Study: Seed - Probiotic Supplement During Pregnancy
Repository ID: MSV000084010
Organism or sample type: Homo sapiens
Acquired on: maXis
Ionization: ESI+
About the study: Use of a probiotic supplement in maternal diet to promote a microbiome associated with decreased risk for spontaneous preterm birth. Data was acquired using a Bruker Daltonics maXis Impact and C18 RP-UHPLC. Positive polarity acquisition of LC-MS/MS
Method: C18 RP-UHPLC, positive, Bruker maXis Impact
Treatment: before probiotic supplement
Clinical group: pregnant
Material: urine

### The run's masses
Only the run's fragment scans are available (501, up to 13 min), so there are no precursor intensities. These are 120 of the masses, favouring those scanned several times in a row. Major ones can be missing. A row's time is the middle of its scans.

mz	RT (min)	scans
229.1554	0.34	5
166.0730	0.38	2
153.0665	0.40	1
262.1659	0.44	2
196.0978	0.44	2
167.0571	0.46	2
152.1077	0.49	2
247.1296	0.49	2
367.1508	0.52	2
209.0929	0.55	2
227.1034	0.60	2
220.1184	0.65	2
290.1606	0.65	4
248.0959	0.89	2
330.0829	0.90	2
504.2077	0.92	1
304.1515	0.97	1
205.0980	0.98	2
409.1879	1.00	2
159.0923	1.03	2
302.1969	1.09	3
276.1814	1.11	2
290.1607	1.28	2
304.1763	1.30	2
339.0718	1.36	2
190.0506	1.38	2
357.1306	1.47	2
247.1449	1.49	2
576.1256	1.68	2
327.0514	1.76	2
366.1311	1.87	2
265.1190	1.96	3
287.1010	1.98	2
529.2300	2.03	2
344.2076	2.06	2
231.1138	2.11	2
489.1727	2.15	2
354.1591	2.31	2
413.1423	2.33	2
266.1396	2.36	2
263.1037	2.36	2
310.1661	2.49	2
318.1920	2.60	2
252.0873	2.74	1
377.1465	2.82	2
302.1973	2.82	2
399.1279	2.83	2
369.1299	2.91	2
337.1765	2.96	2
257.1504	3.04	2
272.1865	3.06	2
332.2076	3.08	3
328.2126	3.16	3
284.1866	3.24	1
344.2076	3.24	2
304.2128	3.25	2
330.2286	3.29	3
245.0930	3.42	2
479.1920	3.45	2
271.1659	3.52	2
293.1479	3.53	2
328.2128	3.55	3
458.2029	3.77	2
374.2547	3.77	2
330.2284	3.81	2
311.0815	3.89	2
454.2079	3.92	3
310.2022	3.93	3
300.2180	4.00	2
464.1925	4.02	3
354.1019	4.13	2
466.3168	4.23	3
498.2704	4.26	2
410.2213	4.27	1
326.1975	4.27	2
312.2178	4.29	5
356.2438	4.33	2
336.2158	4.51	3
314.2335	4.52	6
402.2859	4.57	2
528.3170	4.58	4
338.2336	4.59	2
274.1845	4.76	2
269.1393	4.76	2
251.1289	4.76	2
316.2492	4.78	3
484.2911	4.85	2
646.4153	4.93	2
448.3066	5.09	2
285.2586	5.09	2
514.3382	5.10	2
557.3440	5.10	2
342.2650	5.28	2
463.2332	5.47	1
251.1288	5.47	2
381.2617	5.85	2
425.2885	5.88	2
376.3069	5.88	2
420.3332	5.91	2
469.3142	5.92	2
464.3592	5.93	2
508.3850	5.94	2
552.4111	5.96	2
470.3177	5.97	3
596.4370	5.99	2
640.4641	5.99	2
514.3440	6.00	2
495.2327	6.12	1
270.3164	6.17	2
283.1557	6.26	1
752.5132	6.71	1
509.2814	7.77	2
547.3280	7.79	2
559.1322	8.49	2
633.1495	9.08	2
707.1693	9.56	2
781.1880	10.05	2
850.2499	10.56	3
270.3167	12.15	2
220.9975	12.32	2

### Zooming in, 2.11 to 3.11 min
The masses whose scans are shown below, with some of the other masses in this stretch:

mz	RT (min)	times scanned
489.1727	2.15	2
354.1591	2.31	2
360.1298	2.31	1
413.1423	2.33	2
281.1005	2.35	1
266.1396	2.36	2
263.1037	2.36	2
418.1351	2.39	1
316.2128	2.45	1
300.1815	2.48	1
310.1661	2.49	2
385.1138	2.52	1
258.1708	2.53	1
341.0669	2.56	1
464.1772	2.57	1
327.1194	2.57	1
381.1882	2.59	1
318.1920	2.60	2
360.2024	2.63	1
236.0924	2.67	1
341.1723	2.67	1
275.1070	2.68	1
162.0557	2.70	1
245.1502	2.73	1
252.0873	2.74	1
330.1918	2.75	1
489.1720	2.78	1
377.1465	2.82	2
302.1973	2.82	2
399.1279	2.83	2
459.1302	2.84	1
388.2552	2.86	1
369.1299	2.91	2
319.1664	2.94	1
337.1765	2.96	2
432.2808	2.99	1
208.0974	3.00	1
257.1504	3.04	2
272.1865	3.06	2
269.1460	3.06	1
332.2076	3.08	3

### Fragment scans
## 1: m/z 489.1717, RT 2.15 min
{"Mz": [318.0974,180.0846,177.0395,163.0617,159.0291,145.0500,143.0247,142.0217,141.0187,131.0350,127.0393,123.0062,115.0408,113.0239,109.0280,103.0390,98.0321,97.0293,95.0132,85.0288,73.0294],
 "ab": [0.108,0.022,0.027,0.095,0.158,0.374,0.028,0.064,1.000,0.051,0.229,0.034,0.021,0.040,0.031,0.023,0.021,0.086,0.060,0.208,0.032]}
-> C20H29N2O12+; most likely C20H25NO12 as [M+NH4]+. No structure assigned. Confidence 0.99.
Annotated peaks:
  m/z 318.0974 C13H18O9+•
  m/z 163.0617 C6H11O5+
  m/z 159.0291 C6H7O5+
  m/z 145.0500 C6H9O4+
  m/z 141.0187 C6H5O4+
  m/z 131.0350 C5H7O4+
  m/z 127.0393 C6H7O3+
  m/z 113.0239 C5H5O3+
  m/z 97.0293 C5H5O2+
  m/z 95.0132 C5H3O2+
  m/z 85.0288 C4H5O2+

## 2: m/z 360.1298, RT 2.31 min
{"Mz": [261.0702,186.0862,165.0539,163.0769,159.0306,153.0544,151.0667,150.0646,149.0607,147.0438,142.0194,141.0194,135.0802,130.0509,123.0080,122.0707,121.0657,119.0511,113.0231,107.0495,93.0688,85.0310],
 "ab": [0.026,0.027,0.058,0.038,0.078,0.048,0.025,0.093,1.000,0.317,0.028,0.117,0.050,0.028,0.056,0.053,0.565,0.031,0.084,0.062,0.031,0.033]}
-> C15H22NO9+; most likely C15H18O9 as [M+NH4]+. No structure assigned. Confidence 0.94.
Annotated peaks:
  m/z 159.0306 C6H7O5+
  m/z 153.0544 C8H9O3+
  m/z 149.0607 C9H9O2+
  m/z 147.0438 C9H7O2+
  m/z 141.0194 C6H5O4+
  m/z 135.0802 C9H11O+
  m/z 121.0657 C8H9O+
  m/z 113.0231 C5H5O3+
  m/z 107.0495 C7H7O+

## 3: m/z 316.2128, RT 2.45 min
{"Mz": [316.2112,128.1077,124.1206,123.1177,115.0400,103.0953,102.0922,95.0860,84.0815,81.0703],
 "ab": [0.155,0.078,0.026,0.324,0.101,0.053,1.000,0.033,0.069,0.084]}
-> C16H30NO5+; most likely C16H29NO5 as [M+H]+. No structure assigned. Confidence 0.91. Class: Fatty Acyls.
Candidates for C16H29NO5 [M+H]+, with the chance of each:
  COC(=O)CCC(=O)OCCN1C(C)(C)CC(O)CC1(C)C, p=11%
  CC1(C)CC(OC(=O)CCCC(=O)O)CC(C)(C)N1CCO (in silico), p=3%
  COC(=O)CCC(=O)OC1CC(C)(C)N(CCO)C(C)(C)C1 (in silico), p=3%
  none of these, p=83%
Annotated peaks:
  m/z 316.2112 C16H30NO5+ precursor
  m/z 128.1077 C7H14NO+ loss of C9H16O4
  m/z 123.1177 C9H15+ loss of C7H15NO5
  m/z 115.0400 C5H7O3+
  m/z 102.0922 C5H12NO+
  m/z 84.0815 C5H10N+
  m/z 81.0703 C6H9+

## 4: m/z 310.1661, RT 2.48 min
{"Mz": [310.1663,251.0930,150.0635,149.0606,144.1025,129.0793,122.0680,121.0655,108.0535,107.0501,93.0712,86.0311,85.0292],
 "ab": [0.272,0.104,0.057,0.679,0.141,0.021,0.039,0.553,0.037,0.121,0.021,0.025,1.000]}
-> The ion is C16H24NO5+. Confidence 0.94.
Annotated peaks:
  m/z 310.1663 C16H24NO5+ precursor
  m/z 251.0930 C13H15O5+ loss of C3H9N
  m/z 149.0606 C9H9O2+ loss of C7H15NO3
  m/z 144.1025 C7H14NO2+ loss of C9H10O3
  m/z 121.0655 C8H9O+ loss of C8H15NO4
  m/z 107.0501 C7H7O+
  m/z 85.0292 C4H5O2+

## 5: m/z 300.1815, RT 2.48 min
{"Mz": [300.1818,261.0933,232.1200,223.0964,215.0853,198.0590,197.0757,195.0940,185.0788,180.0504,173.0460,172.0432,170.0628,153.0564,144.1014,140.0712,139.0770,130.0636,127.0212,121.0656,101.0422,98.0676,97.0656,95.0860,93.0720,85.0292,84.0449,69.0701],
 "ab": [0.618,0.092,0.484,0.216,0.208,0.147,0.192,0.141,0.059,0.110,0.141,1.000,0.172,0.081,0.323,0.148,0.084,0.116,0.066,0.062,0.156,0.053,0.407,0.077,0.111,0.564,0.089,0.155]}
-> acylcarnitine; CAR 8:2;O; C15H25NO5; [M+H]+.
Annotated peaks:
  m/z 300.1818 C15H26NO5+ precursor
  m/z 232.1200 C10H18NO5+ loss of C5H8
  m/z 140.0712 C7H10NO2+ loss of C8H16O3
  m/z 139.0770 C8H11O2+ loss of C7H15NO3
  m/z 121.0656 C8H9O+ loss of C7H17NO4
  m/z 97.0656 C6H9O+
  m/z 95.0860 C7H11+
  m/z 85.0292 C4H5O2+
  m/z 84.0449 C4H6NO+
  m/z 69.0701 C5H9+

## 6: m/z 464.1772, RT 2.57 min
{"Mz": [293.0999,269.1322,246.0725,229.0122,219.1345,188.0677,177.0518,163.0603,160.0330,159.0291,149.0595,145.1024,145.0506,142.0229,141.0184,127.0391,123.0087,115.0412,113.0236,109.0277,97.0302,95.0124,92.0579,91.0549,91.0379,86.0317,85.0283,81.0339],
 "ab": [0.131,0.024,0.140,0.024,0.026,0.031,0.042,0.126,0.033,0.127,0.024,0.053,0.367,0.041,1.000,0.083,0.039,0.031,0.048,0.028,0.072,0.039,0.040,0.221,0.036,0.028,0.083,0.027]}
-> C19H30NO12+; most likely C19H26O12 as [M+NH4]+. No structure assigned. Confidence 0.94. Class: Organooxygen compounds.
Annotated peaks:
  m/z 163.0603 C6H11O5+
  m/z 159.0291 C6H7O5+
  m/z 145.1024 C11H13+
  m/z 145.0506 C6H9O4+
  m/z 141.0184 C6H5O4+
  m/z 127.0391 C6H7O3+
  m/z 113.0236 C5H5O3+
  m/z 91.0549 C7H7+
  m/z 85.0283 C4H5O2+

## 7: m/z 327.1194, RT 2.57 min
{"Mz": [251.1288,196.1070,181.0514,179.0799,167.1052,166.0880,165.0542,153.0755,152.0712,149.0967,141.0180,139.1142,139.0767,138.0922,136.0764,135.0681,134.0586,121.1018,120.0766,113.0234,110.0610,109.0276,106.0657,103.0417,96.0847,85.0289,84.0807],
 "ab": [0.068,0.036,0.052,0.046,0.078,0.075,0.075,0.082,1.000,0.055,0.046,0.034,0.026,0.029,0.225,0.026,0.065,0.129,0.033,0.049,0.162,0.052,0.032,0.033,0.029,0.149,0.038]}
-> The ion is C14H19N2O7+. Confidence 0.97.
Annotated peaks:
  m/z 181.0514 C9H9O4+ loss of C5H10N2O3
  m/z 166.0880 C9H12NO2+ loss of C5H7NO5
  m/z 152.0712 C8H10NO2+ loss of C6H9NO5
  m/z 149.0967 C10H13O+ loss of C4H6N2O6
  m/z 141.0180 C6H5O4+ loss of C8H14N2O3
  m/z 136.0764 C8H10NO+ loss of C6H9NO6
  m/z 121.1018 C9H13+
  m/z 113.0234 C5H5O3+
  m/z 110.0610 C6H8NO+
  m/z 85.0289 C4H5O2+

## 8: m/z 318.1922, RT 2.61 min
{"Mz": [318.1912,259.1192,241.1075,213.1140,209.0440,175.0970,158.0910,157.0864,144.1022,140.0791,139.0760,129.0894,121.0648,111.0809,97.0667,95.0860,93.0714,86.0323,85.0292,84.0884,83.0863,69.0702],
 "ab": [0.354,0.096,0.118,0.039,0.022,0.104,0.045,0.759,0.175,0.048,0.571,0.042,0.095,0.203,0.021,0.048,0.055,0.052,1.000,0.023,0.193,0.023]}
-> CAR 8:1;O2, C15H27NO6, [M+H]+; acylcarnitine by its class-specific fragments.
Annotated peaks:
  m/z 318.1912 C15H28NO6+ precursor
  m/z 259.1192 C12H19O6+ loss of C3H9N
  m/z 241.1075 C12H17O5+
  m/z 175.0970 C8H15O4+ loss of C7H13NO2
  m/z 157.0864 C8H13O3+ loss of C7H15NO3
  m/z 144.1022 C7H14NO2+ loss of C8H14O4
  m/z 139.0760 C8H11O2+ loss of C7H17NO4
  m/z 121.0648 C8H9O+
  m/z 111.0809 C7H11O+
  m/z 95.0860 C7H11+
  m/z 85.0292 C4H5O2+
  m/z 83.0863 C6H11+

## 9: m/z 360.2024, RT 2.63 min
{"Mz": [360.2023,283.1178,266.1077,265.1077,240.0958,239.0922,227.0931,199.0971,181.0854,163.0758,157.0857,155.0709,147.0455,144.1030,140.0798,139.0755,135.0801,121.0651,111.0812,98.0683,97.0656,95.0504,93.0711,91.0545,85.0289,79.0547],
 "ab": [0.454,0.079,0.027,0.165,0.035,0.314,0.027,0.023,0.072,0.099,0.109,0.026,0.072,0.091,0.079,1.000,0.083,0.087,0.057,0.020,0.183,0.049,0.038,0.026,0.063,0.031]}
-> The ion is C17H30NO7+. Confidence 0.97. Class: Fatty Acyls.
Annotated peaks:
  m/z 360.2023 C17H30NO7+ precursor
  m/z 283.1178 C14H19O6+
  m/z 265.1077 C14H17O5+
  m/z 163.0758 C10H11O2+
  m/z 147.0455 C9H7O2+
  m/z 144.1030 C7H14NO2+
  m/z 139.0755 C8H11O2+
  m/z 135.0801 C9H11O+
  m/z 121.0651 C8H9O+
  m/z 111.0812 C7H11O+
  m/z 97.0656 C6H9O+
  m/z 95.0504 C6H7O+
  m/z 85.0289 C4H5O2+

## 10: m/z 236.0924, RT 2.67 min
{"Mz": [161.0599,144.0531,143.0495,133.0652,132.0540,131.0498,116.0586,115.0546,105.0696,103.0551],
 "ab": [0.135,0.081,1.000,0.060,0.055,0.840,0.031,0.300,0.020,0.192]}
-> Ion formula probably C12H14NO4+. Confidence 0.80. Class: Carboxylic acids and derivatives.
Annotated peaks:
  m/z 161.0599 C10H9O2+ loss of C2H5NO2
  m/z 143.0495 C10H7O+ loss of C2H7NO3
  m/z 133.0652 C9H9O+ loss of C3H5NO3
  m/z 131.0498 C9H7O+ loss of C3H7NO3
  m/z 115.0546 C9H7+ loss of C3H7NO4
  m/z 103.0551 C8H7+ loss of C4H7NO4

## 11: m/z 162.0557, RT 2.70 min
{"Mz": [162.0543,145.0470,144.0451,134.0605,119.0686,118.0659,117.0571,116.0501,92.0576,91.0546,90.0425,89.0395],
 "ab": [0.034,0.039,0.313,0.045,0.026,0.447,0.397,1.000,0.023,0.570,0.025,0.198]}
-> Putatively Indole-3-carboxylic acid (C9H7NO2, [M+H]+): [nH]1cc(C(=O)O)c2ccccc12.
Annotated peaks:
  m/z 162.0543 C9H8NO2+ precursor
  m/z 144.0451 C9H6NO+ loss of H2O
  m/z 118.0659 C8H8N+ loss of CO2
  m/z 117.0571 C8H7N+•
  m/z 116.0501 C8H6N+ loss of CH2O2
  m/z 91.0546 C7H7+ loss of C2HNO2
  m/z 89.0395 C7H5+ loss of C2H3NO2

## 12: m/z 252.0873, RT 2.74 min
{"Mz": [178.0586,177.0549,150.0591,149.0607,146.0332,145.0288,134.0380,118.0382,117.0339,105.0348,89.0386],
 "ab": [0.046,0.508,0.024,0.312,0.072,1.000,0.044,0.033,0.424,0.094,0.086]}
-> The ion is C12H14NO5+. Confidence 0.99.
Annotated peaks:
  m/z 177.0549 C10H9O3+ loss of C2H5NO2
  m/z 149.0607 C9H9O2+ loss of C3H5NO3
  m/z 145.0288 C9H5O2+ loss of C3H9NO3
  m/z 117.0339 C8H5O+ loss of C4H9NO4
  m/z 105.0348 C7H5O+ loss of C5H9NO4
  m/z 89.0386 C7H5+ loss of C5H9NO5

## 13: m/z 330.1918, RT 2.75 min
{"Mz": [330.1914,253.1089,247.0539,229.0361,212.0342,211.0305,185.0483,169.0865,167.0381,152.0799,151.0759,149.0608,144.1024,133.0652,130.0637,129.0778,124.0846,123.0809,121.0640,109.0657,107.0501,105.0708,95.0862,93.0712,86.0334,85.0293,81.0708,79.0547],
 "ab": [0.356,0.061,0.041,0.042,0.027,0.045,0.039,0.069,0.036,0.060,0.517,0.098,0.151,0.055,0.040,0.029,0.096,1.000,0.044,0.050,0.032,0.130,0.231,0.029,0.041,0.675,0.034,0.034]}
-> Fragments are those of a acylcarnitine. Mass fits CAR 9:2;O2, C16H27NO6, as [M+H]+.
Annotated peaks:
  m/z 330.1914 C16H28NO6+ precursor
  m/z 253.1089 C13H17O5+
  m/z 169.0865 C9H13O3+ loss of C7H15NO3
  m/z 151.0759 C9H11O2+ loss of C7H17NO4
  m/z 149.0608 C9H9O2+
  m/z 144.1024 C7H14NO2+ loss of C9H14O4
  m/z 133.0652 C9H9O+
  m/z 123.0809 C8H11O+
  m/z 109.0657 C7H9O+
  m/z 105.0708 C8H9+
  m/z 95.0862 C7H11+
  m/z 85.0293 C4H5O2+

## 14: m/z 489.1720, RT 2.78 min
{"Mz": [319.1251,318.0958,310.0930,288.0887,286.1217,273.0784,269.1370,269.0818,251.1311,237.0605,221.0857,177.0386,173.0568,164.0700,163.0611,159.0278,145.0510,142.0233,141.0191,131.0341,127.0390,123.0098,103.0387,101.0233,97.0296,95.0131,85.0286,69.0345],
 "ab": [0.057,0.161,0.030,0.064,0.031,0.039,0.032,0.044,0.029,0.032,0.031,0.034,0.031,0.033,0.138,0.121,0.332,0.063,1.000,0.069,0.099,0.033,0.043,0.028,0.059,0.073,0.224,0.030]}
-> C20H29N2O12+; most likely C20H25NO12 as [M+NH4]+. No structure assigned. Confidence 0.96. Class: Organooxygen compounds.
Annotated peaks:
  m/z 319.1251 C10H23O11+ loss of C10H6N2O
  m/z 318.0958 C13H18O9+•
  m/z 163.0611 C6H11O5+
  m/z 145.0510 C6H9O4+
  m/z 141.0191 C6H5O4+
  m/z 131.0341 C5H7O4+
  m/z 127.0390 C6H7O3+
  m/z 103.0387 C4H7O3+
  m/z 97.0296 C5H5O2+
  m/z 95.0131 C5H3O2+
  m/z 85.0286 C4H5O2+

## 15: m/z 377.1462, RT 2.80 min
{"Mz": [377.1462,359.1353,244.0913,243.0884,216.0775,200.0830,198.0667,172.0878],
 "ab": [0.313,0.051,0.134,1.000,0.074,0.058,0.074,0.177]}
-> Riboflavin, C17H20N4O6, [M+H]+, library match (level 2). SMILES Cc1cc2nc3c(=O)[nH]c(=O)nc-3n(CC(O)C(O)C(O)CO)c2cc1C. (Organoheterocyclic compounds > Pteridines and derivatives).
Annotated peaks:
  m/z 377.1462 C17H21N4O6+ precursor
  m/z 359.1353 C17H19N4O5+ loss of H2O
  m/z 200.0830 C11H10N3O+ loss of C6H11NO5
  m/z 198.0667 C11H8N3O+ loss of C6H13NO5
  m/z 172.0878 C10H10N3+

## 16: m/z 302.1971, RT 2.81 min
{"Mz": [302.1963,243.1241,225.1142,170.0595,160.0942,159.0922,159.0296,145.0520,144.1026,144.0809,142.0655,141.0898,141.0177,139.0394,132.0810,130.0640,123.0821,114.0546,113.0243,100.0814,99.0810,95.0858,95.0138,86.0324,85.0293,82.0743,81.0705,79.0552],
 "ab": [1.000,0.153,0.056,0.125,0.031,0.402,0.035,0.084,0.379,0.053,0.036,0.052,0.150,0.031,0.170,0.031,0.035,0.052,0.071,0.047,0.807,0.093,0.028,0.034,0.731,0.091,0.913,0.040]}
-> Lipid: CAR 8:1;O (C15H27NO5, [M+H]+).
Annotated peaks:
  m/z 302.1963 C15H28NO5+ precursor
  m/z 243.1241 C12H19O5+ loss of C3H9N
  m/z 225.1142 C12H17O4+
  m/z 144.1026 C7H14NO2+ loss of C8H14O3
  m/z 144.0809 C10H10N+
  m/z 132.0810 C9H10N+
  m/z 114.0546 C5H8NO2+ loss of C10H20O3
  m/z 113.0243 C5H5O3+ loss of C10H23NO2
  m/z 99.0810 C6H11O+
  m/z 95.0858 C7H11+
  m/z 85.0293 C4H5O2+
  m/z 81.0705 C6H9+
  m/z 79.0552 C6H7+

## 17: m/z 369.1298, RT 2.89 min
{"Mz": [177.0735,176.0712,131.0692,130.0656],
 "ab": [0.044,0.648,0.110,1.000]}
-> C16H21N2O8+; most likely C16H17NO8 as [M+NH4]+. No structure assigned. Confidence 0.99.
Candidates for C16H17NO8 [M+NH4]+, with the chance of each:
  O=C(O)Cc1cn(C2OC(C(=O)O)C(O)C(O)C2O)c2ccccc12 (in silico), p=13%
  Indolylacetylglucuronide, O=C(Cc1c[nH]c2ccccc12)OC1OC(C(=O)O)C(O)C(O)C1O, p=5%
  none of these, p=82%
Annotated peaks:
  m/z 176.0712 C10H10NO2+ loss of C6H11NO6
  m/z 130.0656 C9H8N+

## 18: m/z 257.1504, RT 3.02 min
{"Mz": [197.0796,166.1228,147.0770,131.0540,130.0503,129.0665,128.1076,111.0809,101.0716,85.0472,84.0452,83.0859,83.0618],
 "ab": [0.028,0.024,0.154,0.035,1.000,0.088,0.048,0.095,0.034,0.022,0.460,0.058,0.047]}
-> C12H21N2O4+; most likely C12H20N2O4 as [M+H]+. No structure assigned. Confidence 0.73.
Candidates for C12H20N2O4 [M+H]+, with the chance of each:
  N(2)-[(2E)-3-methylhex-2-enoyl]-glutamine, CCCC(C)=CC(=O)NC(CCC(N)=O)C(=O)O, p=17%
  5-amino-2-(hept-2-enoylamino)-5-oxopentanoic acid, CCCCC=CC(=O)NC(CCC(N)=O)C(=O)O (in silico), p=6%
  none of these, p=77%
Annotated peaks:
  m/z 147.0770 C5H11N2O3+ loss of C7H10O
  m/z 130.0503 C5H8NO3+ loss of C7H13NO
  m/z 129.0665 C5H9N2O2+ loss of C7H12O2
  m/z 128.1076 C7H14NO+ loss of C5H7NO3
  m/z 111.0809 C7H11O+ loss of C5H10N2O3
  m/z 84.0452 C4H6NO+ loss of C8H15NO3
  m/z 83.0859 C6H11+ loss of C6H10N2O4

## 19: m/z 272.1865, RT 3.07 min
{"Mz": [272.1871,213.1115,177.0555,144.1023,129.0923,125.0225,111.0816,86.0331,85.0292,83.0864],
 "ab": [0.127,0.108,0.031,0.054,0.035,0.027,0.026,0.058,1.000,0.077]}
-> Lipid: CAR 7:1 (C14H25NO4, [M+H]+).
Annotated peaks:
  m/z 272.1871 C14H26NO4+ precursor
  m/z 144.1023 C7H14NO2+ loss of C7H12O2
  m/z 85.0292 C4H5O2+ loss of C10H21NO2
  m/z 83.0864 C6H11+ loss of C8H15NO4

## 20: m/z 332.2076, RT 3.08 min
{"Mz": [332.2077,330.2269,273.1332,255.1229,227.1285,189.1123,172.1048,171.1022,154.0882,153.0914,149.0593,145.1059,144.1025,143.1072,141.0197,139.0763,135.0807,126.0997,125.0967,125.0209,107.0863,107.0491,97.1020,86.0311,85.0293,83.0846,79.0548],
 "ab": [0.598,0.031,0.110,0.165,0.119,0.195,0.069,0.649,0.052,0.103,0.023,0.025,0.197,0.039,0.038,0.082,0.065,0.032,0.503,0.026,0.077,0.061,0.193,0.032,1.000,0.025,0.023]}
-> Level 3: CAR 9:1;O2 | C16H29NO6 | [M+H]+.
Annotated peaks:
  m/z 332.2077 C16H30NO6+ precursor
  m/z 255.1229 C13H19O5+
  m/z 227.1285 C12H19O4+ loss of C4H11NO2
  m/z 189.1123 C9H17O4+ loss of C7H13NO2
  m/z 171.1022 C9H15O3+ loss of C7H15NO3
  m/z 153.0914 C9H13O2+ loss of C7H17NO4
  m/z 144.1025 C7H14NO2+ loss of C9H16O4
  m/z 139.0763 C8H11O2+ loss of C8H19NO4
  m/z 135.0807 C9H11O+
  m/z 125.0967 C8H13O+
  m/z 107.0863 C8H11+
  m/z 107.0491 C7H7O+
  m/z 97.1020 C7H13+
  m/z 85.0293 C4H5O2+

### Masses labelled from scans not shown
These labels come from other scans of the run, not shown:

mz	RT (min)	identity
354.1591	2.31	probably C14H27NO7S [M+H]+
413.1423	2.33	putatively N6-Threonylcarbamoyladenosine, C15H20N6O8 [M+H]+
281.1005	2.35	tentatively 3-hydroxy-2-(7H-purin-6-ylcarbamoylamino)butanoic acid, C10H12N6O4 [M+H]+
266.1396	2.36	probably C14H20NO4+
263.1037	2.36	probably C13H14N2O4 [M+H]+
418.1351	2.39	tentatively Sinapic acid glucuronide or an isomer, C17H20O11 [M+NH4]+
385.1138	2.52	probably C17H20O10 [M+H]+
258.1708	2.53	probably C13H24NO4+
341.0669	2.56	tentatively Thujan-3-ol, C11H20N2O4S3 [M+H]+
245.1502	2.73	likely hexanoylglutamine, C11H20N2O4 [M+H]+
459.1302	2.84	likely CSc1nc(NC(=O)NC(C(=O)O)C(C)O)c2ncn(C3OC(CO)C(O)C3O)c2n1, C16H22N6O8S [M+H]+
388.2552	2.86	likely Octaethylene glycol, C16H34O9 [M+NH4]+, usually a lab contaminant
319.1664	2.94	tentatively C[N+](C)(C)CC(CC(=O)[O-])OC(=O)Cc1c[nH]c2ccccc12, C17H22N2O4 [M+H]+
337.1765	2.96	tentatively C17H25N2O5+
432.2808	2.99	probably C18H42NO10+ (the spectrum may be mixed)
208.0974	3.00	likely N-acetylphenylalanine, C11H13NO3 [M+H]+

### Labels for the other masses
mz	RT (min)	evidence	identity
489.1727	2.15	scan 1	probably C20H25NO12 [M+NH4]+
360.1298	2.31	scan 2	probably C15H18O9 [M+NH4]+
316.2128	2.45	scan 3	probably C16H29NO5 [M+H]+
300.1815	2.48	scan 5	CAR 8:2;O, C15H25NO5 [M+H]+
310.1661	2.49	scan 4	C16H24NO5+
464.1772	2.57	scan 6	probably C19H26O12 [M+NH4]+
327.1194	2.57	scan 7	C14H19N2O7+
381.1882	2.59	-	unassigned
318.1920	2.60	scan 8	CAR 8:1;O2, C15H27NO6 [M+H]+
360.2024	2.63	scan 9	C17H30NO7+
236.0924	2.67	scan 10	tentatively C12H14NO4+
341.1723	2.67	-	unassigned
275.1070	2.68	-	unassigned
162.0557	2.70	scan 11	putatively Indole-3-carboxylic acid, C9H7NO2 [M+H]+
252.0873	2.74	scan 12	C12H14NO5+
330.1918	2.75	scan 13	CAR 9:2;O2, C16H27NO6 [M+H]+
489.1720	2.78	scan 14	probably C20H25NO12 [M+NH4]+
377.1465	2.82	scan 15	putatively Riboflavin, C17H20N4O6 [M+H]+
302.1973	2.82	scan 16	CAR 8:1;O, C15H27NO5 [M+H]+
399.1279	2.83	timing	probably [M+Na]+ of the molecule that gives 377.1465 (putatively Riboflavin)
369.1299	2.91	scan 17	probably C16H17NO8 [M+NH4]+
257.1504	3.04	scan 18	probably C12H20N2O4 [M+H]+
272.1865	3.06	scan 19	CAR 7:1, C14H25NO4 [M+H]+
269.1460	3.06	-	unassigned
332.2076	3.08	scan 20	CAR 9:1;O2, C16H29NO6 [M+H]+

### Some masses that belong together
- At 2.82 min, 2 masses probably come from one molecule, putatively Riboflavin (C17H20N4O6): 377.1465 [M+H]+ and 399.1279 [M+Na]+.